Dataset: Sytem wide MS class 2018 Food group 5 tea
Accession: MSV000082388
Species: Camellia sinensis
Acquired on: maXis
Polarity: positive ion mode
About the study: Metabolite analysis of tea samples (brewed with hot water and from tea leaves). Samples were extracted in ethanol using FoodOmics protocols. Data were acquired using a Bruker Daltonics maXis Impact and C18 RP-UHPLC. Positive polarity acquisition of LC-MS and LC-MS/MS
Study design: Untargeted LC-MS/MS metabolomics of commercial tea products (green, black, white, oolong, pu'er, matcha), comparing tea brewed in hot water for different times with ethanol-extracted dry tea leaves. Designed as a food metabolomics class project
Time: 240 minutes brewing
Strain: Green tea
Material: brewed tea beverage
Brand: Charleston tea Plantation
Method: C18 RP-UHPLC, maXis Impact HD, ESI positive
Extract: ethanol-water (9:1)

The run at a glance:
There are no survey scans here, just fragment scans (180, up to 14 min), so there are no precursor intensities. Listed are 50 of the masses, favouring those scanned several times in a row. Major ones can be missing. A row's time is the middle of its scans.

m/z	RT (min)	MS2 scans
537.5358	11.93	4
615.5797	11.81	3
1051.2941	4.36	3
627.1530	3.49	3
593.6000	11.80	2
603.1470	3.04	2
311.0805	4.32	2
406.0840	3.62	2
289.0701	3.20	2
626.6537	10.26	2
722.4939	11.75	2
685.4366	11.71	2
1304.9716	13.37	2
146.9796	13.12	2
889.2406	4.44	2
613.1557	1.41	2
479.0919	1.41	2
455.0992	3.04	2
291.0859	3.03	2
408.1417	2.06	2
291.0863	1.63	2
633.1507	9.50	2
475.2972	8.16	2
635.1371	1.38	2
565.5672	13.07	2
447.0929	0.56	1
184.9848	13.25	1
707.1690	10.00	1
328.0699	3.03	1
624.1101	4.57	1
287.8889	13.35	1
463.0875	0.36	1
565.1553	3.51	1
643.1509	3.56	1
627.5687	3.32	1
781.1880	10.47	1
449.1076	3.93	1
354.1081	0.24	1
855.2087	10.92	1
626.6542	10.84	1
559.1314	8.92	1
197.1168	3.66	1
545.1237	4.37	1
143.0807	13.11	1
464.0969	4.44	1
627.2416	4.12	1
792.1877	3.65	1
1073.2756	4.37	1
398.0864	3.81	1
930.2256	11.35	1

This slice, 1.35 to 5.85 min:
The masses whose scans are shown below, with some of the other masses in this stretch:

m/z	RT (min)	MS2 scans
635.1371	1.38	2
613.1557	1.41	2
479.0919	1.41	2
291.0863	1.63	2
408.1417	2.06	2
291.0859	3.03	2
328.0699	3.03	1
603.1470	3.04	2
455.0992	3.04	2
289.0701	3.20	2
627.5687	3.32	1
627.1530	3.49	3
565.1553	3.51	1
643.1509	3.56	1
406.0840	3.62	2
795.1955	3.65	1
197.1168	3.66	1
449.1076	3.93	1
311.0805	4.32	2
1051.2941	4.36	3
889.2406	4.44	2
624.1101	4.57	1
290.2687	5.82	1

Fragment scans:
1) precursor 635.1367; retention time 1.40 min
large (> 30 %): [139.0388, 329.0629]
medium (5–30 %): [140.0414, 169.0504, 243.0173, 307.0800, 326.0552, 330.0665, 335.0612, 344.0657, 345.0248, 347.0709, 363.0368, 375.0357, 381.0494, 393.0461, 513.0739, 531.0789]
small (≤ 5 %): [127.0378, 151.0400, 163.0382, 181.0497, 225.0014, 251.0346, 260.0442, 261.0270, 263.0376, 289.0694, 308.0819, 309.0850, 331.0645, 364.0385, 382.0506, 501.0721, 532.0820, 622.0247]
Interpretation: Assigned ions: 335.0612 C12H15O11+, 139.0388 C7H7O3+. Ion formula C30H28NaO14+; adduct and structure open. Likely class: Flavonoids.

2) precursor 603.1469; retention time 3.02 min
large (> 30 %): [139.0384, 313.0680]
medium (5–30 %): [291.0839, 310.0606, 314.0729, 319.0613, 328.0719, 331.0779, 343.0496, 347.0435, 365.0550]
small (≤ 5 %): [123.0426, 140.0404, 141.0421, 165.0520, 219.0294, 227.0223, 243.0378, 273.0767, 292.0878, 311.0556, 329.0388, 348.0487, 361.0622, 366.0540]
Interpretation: Assigned ions: 319.0613 C10H16NaO10+, 165.0520 C7H10NaO3+, 139.0384 C7H7O3+. Ion formula C30H28NaO12+; adduct and structure open. Likely class: Flavonoids.

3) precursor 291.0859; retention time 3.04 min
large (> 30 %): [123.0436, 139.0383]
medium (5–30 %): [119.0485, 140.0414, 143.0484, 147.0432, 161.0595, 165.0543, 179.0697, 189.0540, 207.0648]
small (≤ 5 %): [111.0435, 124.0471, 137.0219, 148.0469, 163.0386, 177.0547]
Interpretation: Fragments: 207.0648 C11H11O4+, 161.0595 C10H9O2+, 147.0432 C9H7O2+, 139.0383 C7H7O3+, 123.0436 C7H7O2+, 119.0485 C8H7O+. Level 2: epicatechin | C15H14O6 | [M+H]+ | c1(O)cc(O)cc2c1CC(O)C(c1ccc(O)c(O)c1)O2 Could also be 3`,4,4`,5,7-Pentahydroxyflavan (Oc1cc(O)c2c(c1)OC(c1ccc(O)c(O)c1)CC2O). Belongs to Phenylpropanoids and polyketides / Flavonoids.

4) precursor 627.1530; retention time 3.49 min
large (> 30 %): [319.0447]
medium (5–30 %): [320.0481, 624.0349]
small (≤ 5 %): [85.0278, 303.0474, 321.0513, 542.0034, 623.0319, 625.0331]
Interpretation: Ion formula C27H31O17+; adduct and structure open. Likely class: Flavonoids.

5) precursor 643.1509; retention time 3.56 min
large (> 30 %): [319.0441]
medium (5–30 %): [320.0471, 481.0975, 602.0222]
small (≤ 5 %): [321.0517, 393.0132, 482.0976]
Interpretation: Assigned ions: 481.0975 C21H21O13+, 319.0441 C15H11O8+. Myricetin 3,3'-digalactoside, O=c1c(OC2OC(CO)C(O)C(O)C2O)c(-c2cc(O)c(O)c(OC3OC(CO)C(O)C(O)C3O)c2)oc2cc(O)cc(O)c12 or a close isomer (C27H30O18, [M+H]+). Likely class: Flavonoids.

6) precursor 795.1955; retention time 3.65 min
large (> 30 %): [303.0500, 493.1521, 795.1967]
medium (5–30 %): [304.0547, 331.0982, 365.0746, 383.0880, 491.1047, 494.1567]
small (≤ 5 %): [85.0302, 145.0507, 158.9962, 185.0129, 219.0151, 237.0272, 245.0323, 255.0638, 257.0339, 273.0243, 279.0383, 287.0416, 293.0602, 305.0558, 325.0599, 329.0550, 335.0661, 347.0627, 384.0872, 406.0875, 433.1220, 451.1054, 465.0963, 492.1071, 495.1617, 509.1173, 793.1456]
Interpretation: Assigned ions: 491.1047 C12H27O20+, 331.0982 C12H20NaO9+, 303.0500 C15H11O7+. C33H40NaO21+; most likely C33H40O21 as [M+Na]+. No structure assigned. Likely class: Flavonoids.
Structure candidates for C33H40O21 [M+Na]+, most likely first:
quercetin-3-O-glc-1-3-rham-1-6-glucoside, CC1OC(OCC2OC(Oc3c(-c4ccc(O)c(O)c4)oc4cc(O)cc(O)c4c3=O)C(O)C(O)C2O)C(O)C(OC2OC(CO)C(O)C(O)C2O)C1O (0.11)
Quercetin 3-O-glucosylrutinoside, CC1OC(OCC2OC(Oc3c(-c4ccc(O)c(O)c4)oc4cc(O)cc(O)c4c3=O)C(O)C(O)C2O)C(O)C(O)C1OC1OC(CO)C(O)C(O)C1O (0.04)
not listed (0.85)

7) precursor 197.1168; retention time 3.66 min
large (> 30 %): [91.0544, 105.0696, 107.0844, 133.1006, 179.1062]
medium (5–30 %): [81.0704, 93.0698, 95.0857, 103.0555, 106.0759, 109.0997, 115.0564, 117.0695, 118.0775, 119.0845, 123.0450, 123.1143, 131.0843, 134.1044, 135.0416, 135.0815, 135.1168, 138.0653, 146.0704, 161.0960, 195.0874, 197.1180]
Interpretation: Peaks explained: 179.1062 C11H15O2+, 161.0960 C11H13O+, 133.1006 C10H13+, 107.0844 C8H11+, 105.0696 C8H9+, 91.0544 C7H7+. [M+H]+ of C11H16O3. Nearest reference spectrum Loliolide, CC1(C)CC(O)CC2(C)OC(=O)C=C12; the fit is partial, so an isomer is as likely. Class: Organoheterocyclic compounds / Benzofurans.

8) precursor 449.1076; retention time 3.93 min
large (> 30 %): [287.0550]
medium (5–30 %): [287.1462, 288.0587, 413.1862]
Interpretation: Ion formula C21H21O11+; adduct and structure open. Likely class: Flavonoids.

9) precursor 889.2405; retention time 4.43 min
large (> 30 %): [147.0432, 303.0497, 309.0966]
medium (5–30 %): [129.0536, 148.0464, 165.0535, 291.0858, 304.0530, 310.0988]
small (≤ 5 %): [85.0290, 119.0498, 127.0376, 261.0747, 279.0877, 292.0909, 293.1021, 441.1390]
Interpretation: Assigned ions: 309.0966 C15H17O7+, 303.0497 C15H11O7+, 147.0432 C9H7O2+. Level 2: camelliquercetiside C | C41H44O22 | [M+H]+ | CC1OC(OCC2OC(Oc3c(-c4ccc(O)c(O)c4)oc4cc(O)cc(O)c4c3=O)C(OC(=O)C=Cc3ccc(O)cc3)C(OC3OCC(O)C(O)C3O)C2O)C(O)C(O)C1O Isomers are not excluded. Belongs to Phenylpropanoids and polyketides / Flavonoids.

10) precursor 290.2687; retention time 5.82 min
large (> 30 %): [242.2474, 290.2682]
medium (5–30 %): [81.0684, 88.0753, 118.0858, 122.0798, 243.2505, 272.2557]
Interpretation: Fragments: 272.2557 C16H34NO2+, 242.2474 C15H32NO+, 88.0753 C4H10NO+. C16H36NO3+; most likely C16H35NO3 as [M+H]+. No structure assigned. Likely class: Organonitrogen compounds.
Structure candidates for C16H35NO3 [M+H]+, most likely first:
N,N-bis(2-hydroxyethyl)dodecan-1-amine oxide, CCCCCCCCCCCC[N+]([O-])(CCO)CCO (0.46)
not listed (0.54)

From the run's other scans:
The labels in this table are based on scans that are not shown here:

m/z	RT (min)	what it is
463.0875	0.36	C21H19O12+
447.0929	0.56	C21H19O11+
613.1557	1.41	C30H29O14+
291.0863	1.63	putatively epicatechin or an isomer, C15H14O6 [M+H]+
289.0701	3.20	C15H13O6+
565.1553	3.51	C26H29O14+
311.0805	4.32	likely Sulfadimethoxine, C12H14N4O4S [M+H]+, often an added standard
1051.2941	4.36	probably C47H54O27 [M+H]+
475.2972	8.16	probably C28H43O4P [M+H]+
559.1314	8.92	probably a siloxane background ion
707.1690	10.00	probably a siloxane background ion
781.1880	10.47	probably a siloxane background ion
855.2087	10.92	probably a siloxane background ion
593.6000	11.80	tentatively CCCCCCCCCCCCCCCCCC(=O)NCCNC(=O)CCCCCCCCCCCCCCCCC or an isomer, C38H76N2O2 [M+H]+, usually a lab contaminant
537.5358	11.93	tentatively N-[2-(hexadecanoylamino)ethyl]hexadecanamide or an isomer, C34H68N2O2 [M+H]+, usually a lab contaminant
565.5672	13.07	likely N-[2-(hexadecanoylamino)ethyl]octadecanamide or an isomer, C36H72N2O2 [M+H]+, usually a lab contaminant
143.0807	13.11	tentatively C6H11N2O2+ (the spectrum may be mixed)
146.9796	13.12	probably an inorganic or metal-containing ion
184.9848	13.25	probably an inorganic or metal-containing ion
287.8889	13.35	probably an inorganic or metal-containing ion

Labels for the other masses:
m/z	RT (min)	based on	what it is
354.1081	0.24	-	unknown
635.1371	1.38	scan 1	C30H28NaO14+
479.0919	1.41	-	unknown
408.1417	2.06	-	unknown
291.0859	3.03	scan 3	putatively epicatechin or an isomer, C15H14O6 [M+H]+
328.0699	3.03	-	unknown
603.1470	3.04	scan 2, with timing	probably [2M+Na]+ of the molecule that gives 291.0859 (putatively epicatechin or an isomer)
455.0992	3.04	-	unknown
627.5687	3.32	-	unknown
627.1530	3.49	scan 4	C27H31O17+
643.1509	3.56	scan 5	Myricetin 3,3'-digalactoside or an isomer, C27H30O18 [M+H]+
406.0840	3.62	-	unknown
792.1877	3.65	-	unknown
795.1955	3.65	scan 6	probably C33H40O21 [M+Na]+
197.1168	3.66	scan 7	tentatively Loliolide or an isomer, C11H16O3 [M+H]+
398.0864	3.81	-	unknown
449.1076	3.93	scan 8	C21H21O11+
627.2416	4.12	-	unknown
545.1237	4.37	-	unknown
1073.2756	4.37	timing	probably [M+Na]+ of the molecule that gives 1051.2941 (C47H54O27)
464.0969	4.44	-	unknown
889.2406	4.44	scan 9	putatively camelliquercetiside C or an isomer, C41H44O22 [M+H]+
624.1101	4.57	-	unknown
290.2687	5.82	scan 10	probably C16H35NO3 [M+H]+
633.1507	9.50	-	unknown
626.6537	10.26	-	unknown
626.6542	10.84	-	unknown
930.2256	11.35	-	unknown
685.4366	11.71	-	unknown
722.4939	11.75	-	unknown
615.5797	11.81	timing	probably [M+Na]+ of the molecule that gives 593.6000 (C38H76N2O2), usually a lab contaminant
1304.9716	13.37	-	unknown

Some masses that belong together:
- At 3.03 min, 2 masses probably come from one molecule, putatively epicatechin or an isomer (C15H14O6): 291.0859 [M+H]+ and 603.1470 [2M+Na]+.
- At 4.36 min, 2 masses probably come from one molecule, C47H54O27: 1051.2941 [M+H]+ and 1073.2756 [M+Na]+.
- At 11.80 min, 2 masses probably come from one molecule, tentatively CCCCCCCCCCCCCCCCCC(=O)NCCNC(=O)CCCCCCCCCCCCCCCCC or an isomer (C38H76N2O2), usually a lab contaminant: 593.6000 [M+H]+ and 615.5797 [M+Na]+.